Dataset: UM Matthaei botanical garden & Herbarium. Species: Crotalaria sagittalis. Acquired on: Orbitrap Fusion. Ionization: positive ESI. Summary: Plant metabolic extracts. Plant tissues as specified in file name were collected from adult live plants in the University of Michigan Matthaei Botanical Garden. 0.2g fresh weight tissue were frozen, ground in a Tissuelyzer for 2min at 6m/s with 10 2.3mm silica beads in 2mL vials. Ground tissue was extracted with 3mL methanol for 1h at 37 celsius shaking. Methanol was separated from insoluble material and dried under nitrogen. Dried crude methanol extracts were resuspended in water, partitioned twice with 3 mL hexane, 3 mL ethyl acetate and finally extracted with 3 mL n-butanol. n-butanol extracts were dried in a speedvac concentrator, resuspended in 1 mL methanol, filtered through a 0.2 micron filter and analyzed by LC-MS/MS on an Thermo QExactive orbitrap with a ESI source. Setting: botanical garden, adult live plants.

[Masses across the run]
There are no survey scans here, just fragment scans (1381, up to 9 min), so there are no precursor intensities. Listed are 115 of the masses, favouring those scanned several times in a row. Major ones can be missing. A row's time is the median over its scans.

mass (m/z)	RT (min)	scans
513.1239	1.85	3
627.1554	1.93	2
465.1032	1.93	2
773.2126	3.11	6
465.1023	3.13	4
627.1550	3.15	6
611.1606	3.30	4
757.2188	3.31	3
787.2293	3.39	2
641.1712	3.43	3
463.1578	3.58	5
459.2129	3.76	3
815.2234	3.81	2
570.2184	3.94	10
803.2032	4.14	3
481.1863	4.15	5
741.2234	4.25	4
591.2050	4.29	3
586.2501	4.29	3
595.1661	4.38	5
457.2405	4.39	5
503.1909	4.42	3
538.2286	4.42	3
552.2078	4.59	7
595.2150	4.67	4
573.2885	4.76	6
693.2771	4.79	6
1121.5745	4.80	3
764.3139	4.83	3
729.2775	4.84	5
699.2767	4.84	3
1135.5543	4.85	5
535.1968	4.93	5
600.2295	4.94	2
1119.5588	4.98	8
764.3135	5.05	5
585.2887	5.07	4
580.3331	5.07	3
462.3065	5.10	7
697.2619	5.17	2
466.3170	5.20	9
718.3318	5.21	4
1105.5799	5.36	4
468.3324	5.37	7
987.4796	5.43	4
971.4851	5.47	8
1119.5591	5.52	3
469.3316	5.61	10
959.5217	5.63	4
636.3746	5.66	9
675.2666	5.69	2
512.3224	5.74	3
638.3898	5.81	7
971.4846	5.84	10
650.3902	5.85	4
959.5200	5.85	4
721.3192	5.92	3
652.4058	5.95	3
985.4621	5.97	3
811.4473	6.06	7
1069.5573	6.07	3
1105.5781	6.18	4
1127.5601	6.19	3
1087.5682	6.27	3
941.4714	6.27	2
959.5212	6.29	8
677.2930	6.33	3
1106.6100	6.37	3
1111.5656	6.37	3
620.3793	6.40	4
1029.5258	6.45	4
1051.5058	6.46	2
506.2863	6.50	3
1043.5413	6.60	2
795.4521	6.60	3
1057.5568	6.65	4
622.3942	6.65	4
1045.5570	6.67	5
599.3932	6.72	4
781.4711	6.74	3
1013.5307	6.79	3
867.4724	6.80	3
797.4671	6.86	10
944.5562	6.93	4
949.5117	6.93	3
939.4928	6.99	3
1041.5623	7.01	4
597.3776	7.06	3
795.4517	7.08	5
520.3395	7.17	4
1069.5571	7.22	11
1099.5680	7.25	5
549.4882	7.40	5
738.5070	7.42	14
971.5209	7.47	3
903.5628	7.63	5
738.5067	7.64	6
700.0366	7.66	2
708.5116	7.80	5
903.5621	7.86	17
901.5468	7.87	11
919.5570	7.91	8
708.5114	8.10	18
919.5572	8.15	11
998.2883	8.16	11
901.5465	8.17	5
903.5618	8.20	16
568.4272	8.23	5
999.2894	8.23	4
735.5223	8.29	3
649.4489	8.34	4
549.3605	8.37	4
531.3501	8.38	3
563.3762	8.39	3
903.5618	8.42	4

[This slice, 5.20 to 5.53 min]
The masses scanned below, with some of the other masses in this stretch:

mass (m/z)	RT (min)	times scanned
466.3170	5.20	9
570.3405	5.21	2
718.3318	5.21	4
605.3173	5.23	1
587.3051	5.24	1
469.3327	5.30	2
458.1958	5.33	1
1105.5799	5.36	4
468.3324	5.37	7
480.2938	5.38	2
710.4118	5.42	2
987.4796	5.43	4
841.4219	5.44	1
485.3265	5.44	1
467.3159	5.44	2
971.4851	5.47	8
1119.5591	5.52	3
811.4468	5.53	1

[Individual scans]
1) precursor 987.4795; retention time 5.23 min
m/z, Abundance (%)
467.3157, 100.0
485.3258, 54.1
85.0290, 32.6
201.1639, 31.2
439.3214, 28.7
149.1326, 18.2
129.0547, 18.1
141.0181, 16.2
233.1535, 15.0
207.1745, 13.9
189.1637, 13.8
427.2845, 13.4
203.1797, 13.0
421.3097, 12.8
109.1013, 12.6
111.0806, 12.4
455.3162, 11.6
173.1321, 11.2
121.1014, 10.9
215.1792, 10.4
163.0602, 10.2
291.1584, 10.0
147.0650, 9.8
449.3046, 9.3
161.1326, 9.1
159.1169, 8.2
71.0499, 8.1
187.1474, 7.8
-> C48H75O21+; most likely C48H74O21 as [M+H]+. No structure assigned. Confidence 0.94.
Fragment ions: 71.0499 C4H7O+; 85.0290 C4H5O2+; 109.1013 C8H13+; 111.0806 C7H11O+; 121.1014 C9H13+; 129.0547 C6H9O3+; 141.0181 C6H5O4+; 147.0650 C6H11O4+; 159.1169 C12H15+; 161.1326 C12H17+; 163.0602 C6H11O5+; 173.1321 C13H17+; 187.1474 C14H19+; 189.1637 C14H21+; 201.1639 C15H21+; 203.1797 C15H23+; 207.1745 C14H23O+; 215.1792 C16H23+; 233.1535 C15H21O2+; 291.1584 C17H23O4+; 421.3097 C29H41O2+; 427.2845 C27H39O4+; 439.3214 C29H43O3+; 449.3046 C30H41O3+; 455.3162 C29H43O4+; 467.3157 C30H43O4+; 485.3258 C30H45O5+

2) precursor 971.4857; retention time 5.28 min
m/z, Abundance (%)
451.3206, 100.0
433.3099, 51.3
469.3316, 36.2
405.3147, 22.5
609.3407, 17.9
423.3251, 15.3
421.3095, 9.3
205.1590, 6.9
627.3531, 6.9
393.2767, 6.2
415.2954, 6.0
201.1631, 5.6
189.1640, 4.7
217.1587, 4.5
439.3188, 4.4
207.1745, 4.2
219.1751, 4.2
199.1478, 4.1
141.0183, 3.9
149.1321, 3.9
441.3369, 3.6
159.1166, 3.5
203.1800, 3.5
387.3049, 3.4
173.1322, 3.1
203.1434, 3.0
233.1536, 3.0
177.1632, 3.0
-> C48H75O20+; most likely C48H74O20 as [M+H]+. No structure assigned. Confidence 0.93.
Fragment ions: 189.1640 C14H21+; 199.1478 C15H19+; 201.1631 C15H21+; 205.1590 C14H21O+; 207.1745 C14H23O+; 217.1587 C15H21O+; 219.1751 C15H23O+; 405.3147 C29H41O+; 421.3095 C29H41O2+; 423.3251 C29H43O2+; 433.3099 C30H41O2+; 439.3188 C29H43O3+; 451.3206 C30H43O3+; 469.3316 C30H45O4+; 609.3407 C36H49O8+; 627.3531 C36H51O9+

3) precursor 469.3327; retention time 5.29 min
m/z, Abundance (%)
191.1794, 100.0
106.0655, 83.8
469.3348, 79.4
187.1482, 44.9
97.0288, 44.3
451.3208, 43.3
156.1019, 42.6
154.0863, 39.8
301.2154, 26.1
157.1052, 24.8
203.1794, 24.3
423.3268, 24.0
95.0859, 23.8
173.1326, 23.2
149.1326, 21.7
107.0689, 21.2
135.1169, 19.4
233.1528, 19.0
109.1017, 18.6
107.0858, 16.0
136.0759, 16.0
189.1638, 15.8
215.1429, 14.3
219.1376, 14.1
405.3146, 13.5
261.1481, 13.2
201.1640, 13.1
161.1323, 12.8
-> Losses from the precursor: CH2O2 to 423.3268. By mass alone: 173.1326 C13H17+, 161.1323 C12H17+, 154.0863 C8H12NO2+, 136.0759 C8H10NO+, 135.1169 C10H15+, 109.1017 C8H13+, 107.0858 C8H11+, 106.0655 C7H8N+, 97.0288 C5H5O2+, 95.0859 C7H11+. Possible markers: 136.0759 (tyrosine immonium).

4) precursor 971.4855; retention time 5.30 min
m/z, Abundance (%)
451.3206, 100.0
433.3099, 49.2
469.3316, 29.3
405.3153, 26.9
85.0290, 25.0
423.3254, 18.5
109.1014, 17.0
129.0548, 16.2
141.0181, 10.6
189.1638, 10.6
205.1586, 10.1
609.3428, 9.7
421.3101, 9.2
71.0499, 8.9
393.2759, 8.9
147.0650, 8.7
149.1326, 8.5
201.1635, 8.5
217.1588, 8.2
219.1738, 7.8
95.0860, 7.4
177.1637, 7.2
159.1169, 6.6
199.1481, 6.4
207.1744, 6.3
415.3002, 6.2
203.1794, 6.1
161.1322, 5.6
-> C48H75O20+; most likely C48H74O20 as [M+H]+. No structure assigned. Confidence 0.90.
Fragment ions: 71.0499 C4H7O+; 85.0290 C4H5O2+; 95.0860 C7H11+; 109.1014 C8H13+; 129.0548 C6H9O3+; 141.0181 C6H5O4+; 147.0650 C6H11O4+; 159.1169 C12H15+; 161.1322 C12H17+; 177.1637 C13H21+; 189.1638 C14H21+; 199.1481 C15H19+; 201.1635 C15H21+; 203.1794 C15H23+; 205.1586 C14H21O+; 207.1744 C14H23O+; 217.1588 C15H21O+; 219.1738 C15H23O+; 405.3153 C29H41O+; 415.3002 C30H39O+; 421.3101 C29H41O2+; 423.3254 C29H43O2+; 433.3099 C30H41O2+; 451.3206 C30H43O3+; 469.3316 C30H45O4+; 609.3428 C36H49O8+

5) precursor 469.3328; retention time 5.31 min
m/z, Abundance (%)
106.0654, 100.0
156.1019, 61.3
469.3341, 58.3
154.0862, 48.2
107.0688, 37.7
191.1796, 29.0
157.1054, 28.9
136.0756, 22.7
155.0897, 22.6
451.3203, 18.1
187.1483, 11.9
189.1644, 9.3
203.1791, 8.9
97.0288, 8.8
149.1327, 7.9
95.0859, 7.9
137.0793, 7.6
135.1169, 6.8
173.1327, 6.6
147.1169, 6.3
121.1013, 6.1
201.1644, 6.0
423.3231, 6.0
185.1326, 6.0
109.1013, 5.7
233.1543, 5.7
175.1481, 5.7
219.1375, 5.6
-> The ion is C30H45O4+. This scan alone may not settle the call. Some main peaks are unassigned, so the spectrum may be mixed.

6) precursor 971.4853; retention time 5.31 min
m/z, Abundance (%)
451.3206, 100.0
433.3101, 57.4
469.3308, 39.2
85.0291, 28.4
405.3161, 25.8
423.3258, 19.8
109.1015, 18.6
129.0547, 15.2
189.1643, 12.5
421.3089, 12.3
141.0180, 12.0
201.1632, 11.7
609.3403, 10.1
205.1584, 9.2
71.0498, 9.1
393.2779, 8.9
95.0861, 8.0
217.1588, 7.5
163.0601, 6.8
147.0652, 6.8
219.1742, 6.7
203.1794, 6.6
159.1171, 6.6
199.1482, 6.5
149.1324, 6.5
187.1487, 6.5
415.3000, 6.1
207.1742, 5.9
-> C48H75O20+; most likely C48H74O20 as [M+H]+. No structure assigned. Confidence 0.92.
Fragment ions: 71.0498 C4H7O+; 85.0291 C4H5O2+; 95.0861 C7H11+; 109.1015 C8H13+; 129.0547 C6H9O3+; 141.0180 C6H5O4+; 147.0652 C6H11O4+; 159.1171 C12H15+; 163.0601 C6H11O5+; 187.1487 C14H19+; 189.1643 C14H21+; 199.1482 C15H19+; 201.1632 C15H21+; 203.1794 C15H23+; 205.1584 C14H21O+; 207.1742 C14H23O+; 217.1588 C15H21O+; 219.1742 C15H23O+; 393.2779 C27H37O2+; 405.3161 C29H41O+; 415.3000 C30H39O+; 421.3089 C29H41O2+; 423.3258 C29H43O2+; 433.3101 C30H41O2+; 451.3206 C30H43O3+; 469.3308 C30H45O4+; 609.3403 C36H49O8+

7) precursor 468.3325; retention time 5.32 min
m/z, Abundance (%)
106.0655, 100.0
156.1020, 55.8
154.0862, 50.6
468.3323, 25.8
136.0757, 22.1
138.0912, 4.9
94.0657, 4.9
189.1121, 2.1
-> Tentative formulas, best first: C26H46NO6+, score 0.88. Top candidate: [M+H]+ of C26H45NO6. Assuming C26H46NO6+: fragments: 156.1020 C8H14NO2+, 154.0862 C8H12NO2+, 138.0912 C8H12NO+, 136.0757 C8H10NO+, 106.0655 C7H8N+, 94.0657 C6H8N+.

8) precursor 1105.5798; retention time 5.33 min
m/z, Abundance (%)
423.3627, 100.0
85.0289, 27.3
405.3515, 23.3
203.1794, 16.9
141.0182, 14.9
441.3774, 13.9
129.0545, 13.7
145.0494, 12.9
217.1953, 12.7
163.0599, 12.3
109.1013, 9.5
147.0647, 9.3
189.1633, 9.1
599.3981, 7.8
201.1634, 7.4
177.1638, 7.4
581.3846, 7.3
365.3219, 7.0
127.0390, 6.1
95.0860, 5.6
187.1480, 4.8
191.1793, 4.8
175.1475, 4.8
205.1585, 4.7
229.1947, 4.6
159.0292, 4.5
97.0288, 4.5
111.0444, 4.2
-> C54H89O23+; most likely C54H88O23 as [M+H]+. No structure assigned. Confidence 0.98. Likely class: Prenol lipids.
Fragment ions: 85.0289 C4H5O2+; 95.0860 C7H11+; 97.0288 C5H5O2+; 109.1013 C8H13+; 111.0444 C6H7O2+; 127.0390 C6H7O3+; 129.0545 C6H9O3+; 141.0182 C6H5O4+; 145.0494 C6H9O4+; 147.0647 C6H11O4+; 159.0292 C6H7O5+; 163.0599 C6H11O5+; 175.1475 C13H19+; 177.1638 C13H21+; 187.1480 C14H19+; 189.1633 C14H21+; 191.1793 C14H23+; 201.1634 C15H21+; 203.1794 C15H23+; 205.1585 C14H21O+; 217.1953 C16H25+; 229.1947 C17H25+; 365.3219 C27H41+; 405.3515 C30H45+; 423.3627 C30H47O+
Structure candidates for C54H88O23 [M+H]+, most likely first: Primulic acid, CC1OC(OC2C(OC3CCC4(C)C(CCC5(C)C4CC=C4C6CC(C)(C)CCC6(CO)C(O)CC45C)C3(C)C)OC(C(=O)O)C(OC3OC(COC4OC(CO)C(O)C(O)C4O)C(O)C(O)C3O)C2O)C(O)C(O)C1O, p=0.26; CC1OC(OC2C(OC3OC(CO)C(O)C(O)C3OC3OC(CO)C(O)C(O)C3O)OC(C(=O)OC3CCC4(C)C(CCC5(C)C4CC=C4C6CC(C)(C)CCC6(CO)C(O)CC45C)C3(C)C)C(O)C2O)C(O)C(O)C1O, p=0.06; something else, p=0.68

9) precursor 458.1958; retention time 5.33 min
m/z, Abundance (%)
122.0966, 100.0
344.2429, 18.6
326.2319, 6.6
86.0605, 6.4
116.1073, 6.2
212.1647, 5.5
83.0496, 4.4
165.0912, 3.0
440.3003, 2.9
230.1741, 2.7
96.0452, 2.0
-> By mass alone: 122.0966 C8H12N+, 116.1073 C6H14NO+, 86.0605 C4H8NO+.

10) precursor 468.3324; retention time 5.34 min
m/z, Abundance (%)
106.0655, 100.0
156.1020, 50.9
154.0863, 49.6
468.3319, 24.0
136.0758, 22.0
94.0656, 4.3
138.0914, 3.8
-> Tentative formulas, best first: C26H46NO6+, score 0.88. Top candidate: [M+H]+ of C26H45NO6. Assuming C26H46NO6+: peaks explained: 156.1020 C8H14NO2+, 154.0863 C8H12NO2+, 136.0758 C8H10NO+, 106.0655 C7H8N+, 94.0656 C6H8N+.

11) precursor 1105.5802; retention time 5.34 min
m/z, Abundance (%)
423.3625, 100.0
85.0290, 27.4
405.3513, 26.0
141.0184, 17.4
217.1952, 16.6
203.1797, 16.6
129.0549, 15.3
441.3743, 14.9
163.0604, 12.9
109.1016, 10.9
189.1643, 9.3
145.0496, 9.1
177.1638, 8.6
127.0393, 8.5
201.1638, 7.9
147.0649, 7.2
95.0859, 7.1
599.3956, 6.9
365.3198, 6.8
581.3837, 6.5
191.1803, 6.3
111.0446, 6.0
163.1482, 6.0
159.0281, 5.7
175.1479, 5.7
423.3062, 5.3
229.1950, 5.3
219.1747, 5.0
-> C54H89O23+; most likely C54H88O23 as [M+H]+. No structure assigned. Confidence 0.98. Likely class: Prenol lipids.
Fragment ions: 85.0290 C4H5O2+; 95.0859 C7H11+; 109.1016 C8H13+; 111.0446 C6H7O2+; 127.0393 C6H7O3+; 129.0549 C6H9O3+; 141.0184 C6H5O4+; 145.0496 C6H9O4+; 147.0649 C6H11O4+; 159.0281 C6H7O5+; 163.0604 C6H11O5+; 163.1482 C12H19+; 175.1479 C13H19+; 177.1638 C13H21+; 189.1643 C14H21+; 191.1803 C14H23+; 201.1638 C15H21+; 203.1797 C15H23+; 217.1952 C16H25+; 219.1747 C15H23O+; 229.1950 C17H25+; 365.3198 C27H41+; 405.3513 C30H45+; 423.3062 C32H39+; 423.3625 C30H47O+; 441.3743 C30H49O2+
Structure candidates for C54H88O23 [M+H]+, most likely first: Primulic acid, CC1OC(OC2C(OC3CCC4(C)C(CCC5(C)C4CC=C4C6CC(C)(C)CCC6(CO)C(O)CC45C)C3(C)C)OC(C(=O)O)C(OC3OC(COC4OC(CO)C(O)C(O)C4O)C(O)C(O)C3O)C2O)C(O)C(O)C1O, p=0.26; CC1OC(OC2C(OC3OC(CO)C(O)C(O)C3OC3OC(CO)C(O)C(O)C3O)OC(C(=O)OC3CCC4(C)C(CCC5(C)C4CC=C4C6CC(C)(C)CCC6(CO)C(O)CC45C)C3(C)C)C(O)C2O)C(O)C(O)C1O, p=0.06; something else, p=0.68

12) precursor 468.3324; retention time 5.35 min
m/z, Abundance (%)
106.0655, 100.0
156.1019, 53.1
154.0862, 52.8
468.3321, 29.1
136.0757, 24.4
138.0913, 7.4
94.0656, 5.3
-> Tentative formulas, best first: C26H46NO6+, score 0.89. Top candidate: [M+H]+ of C26H45NO6. Assuming C26H46NO6+: peaks explained: 156.1019 C8H14NO2+, 154.0862 C8H12NO2+, 138.0913 C8H12NO+, 136.0757 C8H10NO+, 106.0655 C7H8N+, 94.0656 C6H8N+.

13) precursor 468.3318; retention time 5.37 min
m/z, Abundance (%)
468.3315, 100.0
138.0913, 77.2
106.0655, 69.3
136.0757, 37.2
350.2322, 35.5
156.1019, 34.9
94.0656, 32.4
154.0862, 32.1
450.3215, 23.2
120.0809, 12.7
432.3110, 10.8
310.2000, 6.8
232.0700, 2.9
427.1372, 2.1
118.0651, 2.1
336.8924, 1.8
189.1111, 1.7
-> Level 4: C26H45NO6 | [M+H]+.
Fragment ions: 94.0656 C6H8N+; 106.0655 C7H8N+; 120.0809 C8H10N+; 136.0757 C8H10NO+; 138.0913 C8H12NO+; 154.0862 C8H12NO2+; 156.1019 C8H14NO2+; 310.2000 C17H28NO4+; 350.2322 C20H32NO4+; 432.3110 C26H42NO4+ (2 H2O lost); 450.3215 C26H44NO5+ (H2O lost); 468.3315 precursor

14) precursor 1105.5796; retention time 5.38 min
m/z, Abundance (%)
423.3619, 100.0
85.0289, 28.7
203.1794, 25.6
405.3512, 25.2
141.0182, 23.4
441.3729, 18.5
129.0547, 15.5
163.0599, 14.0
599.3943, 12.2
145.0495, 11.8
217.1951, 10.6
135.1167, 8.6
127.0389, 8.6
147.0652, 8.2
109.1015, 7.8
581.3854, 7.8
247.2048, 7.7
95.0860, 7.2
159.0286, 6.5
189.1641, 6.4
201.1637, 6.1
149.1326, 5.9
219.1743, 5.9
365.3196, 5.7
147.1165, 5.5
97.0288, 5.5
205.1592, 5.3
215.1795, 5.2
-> C54H89O23+; most likely C54H88O23 as [M+H]+. No structure assigned. Confidence 0.98. Likely class: Prenol lipids.
Fragment ions: 85.0289 C4H5O2+; 95.0860 C7H11+; 97.0288 C5H5O2+; 109.1015 C8H13+; 127.0389 C6H7O3+; 129.0547 C6H9O3+; 135.1167 C10H15+; 141.0182 C6H5O4+; 145.0495 C6H9O4+; 147.0652 C6H11O4+; 147.1165 C11H15+; 159.0286 C6H7O5+; 163.0599 C6H11O5+; 189.1641 C14H21+; 201.1637 C15H21+; 203.1794 C15H23+; 205.1592 C14H21O+; 215.1795 C16H23+; 217.1951 C16H25+; 219.1743 C15H23O+; 247.2048 C17H27O+; 365.3196 C27H41+; 405.3512 C30H45+; 423.3619 C30H47O+; 441.3729 C30H49O2+
Structure candidates for C54H88O23 [M+H]+, most likely first: Primulic acid, CC1OC(OC2C(OC3CCC4(C)C(CCC5(C)C4CC=C4C6CC(C)(C)CCC6(CO)C(O)CC45C)C3(C)C)OC(C(=O)O)C(OC3OC(COC4OC(CO)C(O)C(O)C4O)C(O)C(O)C3O)C2O)C(O)C(O)C1O, p=0.26; CC1OC(OC2C(OC3OC(CO)C(O)C(O)C3OC3OC(CO)C(O)C(O)C3O)OC(C(=O)OC3CCC4(C)C(CCC5(C)C4CC=C4C6CC(C)(C)CCC6(CO)C(O)CC45C)C3(C)C)C(O)C2O)C(O)C(O)C1O, p=0.06; something else, p=0.68

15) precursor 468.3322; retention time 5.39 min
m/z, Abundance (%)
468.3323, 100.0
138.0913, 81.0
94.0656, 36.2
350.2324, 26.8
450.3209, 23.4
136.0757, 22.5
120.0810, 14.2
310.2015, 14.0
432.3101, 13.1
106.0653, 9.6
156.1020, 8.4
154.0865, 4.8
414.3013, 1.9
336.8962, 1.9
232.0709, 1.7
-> Level 4: C26H45NO6 | [M+H]+.
Fragment ions: 94.0656 C6H8N+; 106.0653 C7H8N+; 120.0810 C8H10N+; 136.0757 C8H10NO+; 138.0913 C8H12NO+; 154.0865 C8H12NO2+; 156.1020 C8H14NO2+; 310.2015 C17H28NO4+; 350.2324 C20H32NO4+; 432.3101 C26H42NO4+ (2 H2O lost); 450.3209 C26H44NO5+ (H2O lost); 468.3323 precursor

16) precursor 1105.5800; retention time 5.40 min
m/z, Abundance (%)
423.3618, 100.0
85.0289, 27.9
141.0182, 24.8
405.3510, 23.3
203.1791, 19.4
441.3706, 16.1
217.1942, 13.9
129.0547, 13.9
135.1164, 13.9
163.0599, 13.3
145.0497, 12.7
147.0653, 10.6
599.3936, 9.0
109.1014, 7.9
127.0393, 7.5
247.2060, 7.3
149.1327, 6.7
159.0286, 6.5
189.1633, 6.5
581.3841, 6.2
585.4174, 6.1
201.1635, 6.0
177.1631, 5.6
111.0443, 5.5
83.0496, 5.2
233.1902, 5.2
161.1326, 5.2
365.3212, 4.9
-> C54H89O23+; most likely C54H88O23 as [M+H]+. No structure assigned. Confidence 0.96. Likely class: Prenol lipids.
Fragment ions: 83.0496 C5H7O+; 85.0289 C4H5O2+; 109.1014 C8H13+; 111.0443 C6H7O2+; 127.0393 C6H7O3+; 129.0547 C6H9O3+; 135.1164 C10H15+; 141.0182 C6H5O4+; 145.0497 C6H9O4+; 147.0653 C6H11O4+; 159.0286 C6H7O5+; 161.1326 C12H17+; 163.0599 C6H11O5+; 177.1631 C13H21+; 189.1633 C14H21+; 201.1635 C15H21+; 203.1791 C15H23+; 217.1942 C16H25+; 233.1902 C16H25O+; 247.2060 C17H27O+; 365.3212 C27H41+; 405.3510 C30H45+; 423.3618 C30H47O+
Structure candidates for C54H88O23 [M+H]+, most likely first: Primulic acid, CC1OC(OC2C(OC3CCC4(C)C(CCC5(C)C4CC=C4C6CC(C)(C)CCC6(CO)C(O)CC45C)C3(C)C)OC(C(=O)O)C(OC3OC(COC4OC(CO)C(O)C(O)C4O)C(O)C(O)C3O)C2O)C(O)C(O)C1O, p=0.26; CC1OC(OC2C(OC3OC(CO)C(O)C(O)C3OC3OC(CO)C(O)C(O)C3O)OC(C(=O)OC3CCC4(C)C(CCC5(C)C4CC=C4C6CC(C)(C)CCC6(CO)C(O)CC45C)C3(C)C)C(O)C2O)C(O)C(O)C1O, p=0.06; something else, p=0.68

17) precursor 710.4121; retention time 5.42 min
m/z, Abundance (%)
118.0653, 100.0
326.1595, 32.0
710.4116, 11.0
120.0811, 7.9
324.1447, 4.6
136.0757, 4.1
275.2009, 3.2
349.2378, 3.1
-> By mass alone: 120.0811 C8H10N+, 118.0653 C8H8N+. Tentative formulas, best first: C37H60NO12+, score 0.48; C32H65NNaO12S+, score 0.20.

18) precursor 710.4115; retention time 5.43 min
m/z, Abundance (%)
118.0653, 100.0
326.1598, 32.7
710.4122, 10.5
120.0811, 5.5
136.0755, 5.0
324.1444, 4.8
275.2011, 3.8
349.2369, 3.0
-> Tentative formulas, best first: C37H60NO12+, score 0.60. Top candidate: [M+NH4]+ of C37H56O12. Assuming C37H60NO12+: fragment formulas: 326.1598 C16H24NO6+, 324.1444 C16H22NO6+.

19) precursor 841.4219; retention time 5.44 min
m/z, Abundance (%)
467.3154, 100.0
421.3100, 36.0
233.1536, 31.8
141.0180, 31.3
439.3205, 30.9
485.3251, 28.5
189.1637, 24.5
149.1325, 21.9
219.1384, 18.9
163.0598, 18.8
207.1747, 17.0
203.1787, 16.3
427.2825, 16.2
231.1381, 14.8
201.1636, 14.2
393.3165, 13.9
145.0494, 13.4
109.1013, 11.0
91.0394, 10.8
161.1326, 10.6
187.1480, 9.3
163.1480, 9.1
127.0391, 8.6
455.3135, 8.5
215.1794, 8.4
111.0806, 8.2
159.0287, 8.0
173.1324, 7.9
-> C42H65O17+; most likely C42H64O17 as [M+H]+. No structure assigned. Confidence 0.96.
Fragment ions: 91.0394 C3H7O3+; 109.1013 C8H13+; 111.0806 C7H11O+; 127.0391 C6H7O3+; 141.0180 C6H5O4+; 145.0494 C6H9O4+; 159.0287 C6H7O5+; 161.1326 C12H17+; 163.0598 C6H11O5+; 163.1480 C12H19+; 173.1324 C13H17+; 187.1480 C14H19+; 189.1637 C14H21+; 201.1636 C15H21+; 203.1787 C15H23+; 207.1747 C14H23O+; 215.1794 C16H23+; 219.1384 C14H19O2+; 231.1381 C15H19O2+; 233.1536 C15H21O2+; 393.3165 C28H41O+; 421.3100 C29H41O2+; 427.2825 C27H39O4+; 439.3205 C29H43O3+; 467.3154 C30H43O4+; 485.3251 C30H45O5+

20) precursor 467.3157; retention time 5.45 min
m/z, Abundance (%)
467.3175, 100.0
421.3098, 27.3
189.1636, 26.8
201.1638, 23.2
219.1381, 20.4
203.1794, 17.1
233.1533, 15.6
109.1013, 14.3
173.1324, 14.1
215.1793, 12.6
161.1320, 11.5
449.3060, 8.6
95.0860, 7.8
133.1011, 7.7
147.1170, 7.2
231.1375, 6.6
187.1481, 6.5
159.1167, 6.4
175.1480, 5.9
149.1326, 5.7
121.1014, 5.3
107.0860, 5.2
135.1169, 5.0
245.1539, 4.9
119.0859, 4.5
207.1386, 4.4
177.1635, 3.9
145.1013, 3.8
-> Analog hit: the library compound | C=C(C)C1CCC2(C(=O)O)CCC3(C)C(CCC4C5(C)CCC(=O)C(C)(C)C5C(O)CC43C)C12 | [M+H-H2O]+ | delta +13.9793 | +O -H2. Ion formula C30H43O4+. The link is tentative.
Fragment ions: 107.0860 C8H11+; 109.1013 C8H13+; 119.0859 C9H11+; 121.1014 C9H13+; 133.1011 C10H13+; 135.1169 C10H15+; 145.1013 C11H13+; 147.1170 C11H15+; 159.1167 C12H15+; 161.1320 C12H17+; 173.1324 C13H17+; 175.1480 C13H19+; 177.1635 C13H21+; 187.1481 C14H19+; 189.1636 C14H21+; 201.1638 C15H21+; 203.1794 C15H23+; 207.1386 C13H19O2+; 215.1793 C16H23+; 219.1381 C14H19O2+; 233.1533 C15H21O2+; 245.1539 C16H21O2+; 421.3098 C29H41O2+ (CH2O2 lost); 449.3060 C30H41O3+ (H2O lost); 467.3175 precursor

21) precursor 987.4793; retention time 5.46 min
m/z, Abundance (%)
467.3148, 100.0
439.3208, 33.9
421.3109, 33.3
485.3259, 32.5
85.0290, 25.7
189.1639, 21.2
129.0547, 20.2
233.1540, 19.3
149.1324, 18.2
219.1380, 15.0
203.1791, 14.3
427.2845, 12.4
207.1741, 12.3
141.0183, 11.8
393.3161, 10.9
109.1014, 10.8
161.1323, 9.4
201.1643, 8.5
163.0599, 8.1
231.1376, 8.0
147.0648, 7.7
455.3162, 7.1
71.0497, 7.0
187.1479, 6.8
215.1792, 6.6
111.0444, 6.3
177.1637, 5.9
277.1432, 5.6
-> C48H75O21+; most likely C48H74O21 as [M+H]+. No structure assigned. Confidence 0.95.
Fragment ions: 71.0497 C4H7O+; 85.0290 C4H5O2+; 109.1014 C8H13+; 111.0444 C6H7O2+; 129.0547 C6H9O3+; 141.0183 C6H5O4+; 147.0648 C6H11O4+; 161.1323 C12H17+; 163.0599 C6H11O5+; 177.1637 C13H21+; 187.1479 C14H19+; 189.1639 C14H21+; 201.1643 C15H21+; 203.1791 C15H23+; 207.1741 C14H23O+; 215.1792 C16H23+; 219.1380 C14H19O2+; 231.1376 C15H19O2+; 233.1540 C15H21O2+; 277.1432 C16H21O4+; 393.3161 C28H41O+; 421.3109 C29H41O2+; 427.2845 C27H39O4+; 439.3208 C29H43O3+; 455.3162 C29H43O4+; 467.3148 C30H43O4+; 485.3259 C30H45O5+

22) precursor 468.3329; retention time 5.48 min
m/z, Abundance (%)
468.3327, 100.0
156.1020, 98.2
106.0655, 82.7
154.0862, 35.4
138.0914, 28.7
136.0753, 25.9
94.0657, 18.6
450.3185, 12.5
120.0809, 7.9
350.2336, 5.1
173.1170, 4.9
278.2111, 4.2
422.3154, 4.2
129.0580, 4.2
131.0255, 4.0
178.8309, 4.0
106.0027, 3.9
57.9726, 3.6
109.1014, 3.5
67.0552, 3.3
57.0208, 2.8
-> Tentative formulas, best first: C26H46NO6+, score 0.83. Top candidate: [M+H]+ of C26H45NO6. Assuming C26H46NO6+: fragments: 350.2336 C20H32NO4+, 278.2111 C17H28NO2+, 173.1170 C9H17O3+, 156.1020 C8H14NO2+, 154.0862 C8H12NO2+, 138.0914 C8H12NO+, 136.0753 C8H10NO+, 120.0809 C8H10N+, 106.0655 C7H8N+, 94.0657 C6H8N+.

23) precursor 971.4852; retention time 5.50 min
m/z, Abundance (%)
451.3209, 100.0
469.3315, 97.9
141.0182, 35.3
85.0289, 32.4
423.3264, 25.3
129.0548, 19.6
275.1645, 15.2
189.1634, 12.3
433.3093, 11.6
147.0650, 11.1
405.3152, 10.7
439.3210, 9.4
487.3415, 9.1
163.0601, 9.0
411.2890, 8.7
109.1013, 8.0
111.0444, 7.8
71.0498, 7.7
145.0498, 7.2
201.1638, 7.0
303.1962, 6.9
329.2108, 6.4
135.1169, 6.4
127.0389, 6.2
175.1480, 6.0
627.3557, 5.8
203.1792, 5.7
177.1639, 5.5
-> Tentatively CC1OC(OC2C(OC3C(OC4CCC5(C)C(CCC6(C)C5CC=C5C7CC(C)(C(=O)O)CC(=O)C7(C)CCC56C)C4(C)CO)OC(C(=O)O)C(O)C3O)OC(CO)C(O)C2O)C(O)C(O)C1O or a related isomer (C48H74O20, [M+H]+). Confidence 0.51.
Fragment ions: 71.0498 C4H7O+; 85.0289 C4H5O2+; 109.1013 C8H13+; 111.0444 C6H7O2+; 127.0389 C6H7O3+; 129.0548 C6H9O3+; 135.1169 C10H15+; 141.0182 C6H5O4+; 145.0498 C6H9O4+; 147.0650 C6H11O4+; 163.0601 C6H11O5+; 175.1480 C13H19+; 177.1639 C13H21+; 189.1634 C14H21+; 201.1638 C15H21+; 203.1792 C15H23+; 275.1645 C17H23O3+; 303.1962 C19H27O3+; 329.2108 C21H29O3+; 405.3152 C29H41O+; 411.2890 C27H39O3+; 423.3264 C29H43O2+; 433.3093 C30H41O2+; 439.3210 C29H43O3+; 451.3209 C30H43O3+; 469.3315 C30H45O4+; 487.3415 C30H47O5+; 627.3557 C36H51O9+

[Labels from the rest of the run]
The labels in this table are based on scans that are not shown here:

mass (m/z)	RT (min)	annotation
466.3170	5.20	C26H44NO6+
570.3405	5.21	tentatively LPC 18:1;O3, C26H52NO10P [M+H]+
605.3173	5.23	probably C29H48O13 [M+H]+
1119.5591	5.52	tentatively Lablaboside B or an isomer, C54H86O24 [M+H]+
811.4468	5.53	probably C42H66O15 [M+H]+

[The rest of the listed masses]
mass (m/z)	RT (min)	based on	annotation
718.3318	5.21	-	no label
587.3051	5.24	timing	probably [M+H-H2O]+ of the molecule that gives 605.3173 (C29H48O13)
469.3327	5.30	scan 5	probably C30H45O4+ (the spectrum may be mixed)
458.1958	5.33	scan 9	no label
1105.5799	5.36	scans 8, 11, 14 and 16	probably C54H88O23 [M+H]+
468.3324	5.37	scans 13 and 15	probably C26H45NO6 [M+H]+
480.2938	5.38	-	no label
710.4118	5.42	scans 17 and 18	no label
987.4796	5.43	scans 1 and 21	probably C48H74O21 [M+H]+
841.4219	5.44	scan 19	probably C42H64O17 [M+H]+
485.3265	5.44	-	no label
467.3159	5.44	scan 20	C30H43O4+
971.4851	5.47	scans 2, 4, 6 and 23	tentatively CC1OC(OC2C(OC3C(OC4CCC5(C)C(CCC6(C)C5CC=C5C7CC(C)(C(=O)O)CC(=O)C7(C)CCC56C)C4(C)CO)OC(C(=O)O)C(O)C3O)OC(CO)C(O)C2O)C(O)C(O)C1O or an isomer, C48H74O20 [M+H]+

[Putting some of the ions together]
- At 5.23 min, 2 masses probably come from one molecule, C29H48O13: 605.3173 [M+H]+ and 587.3051 [M+H-H2O]+.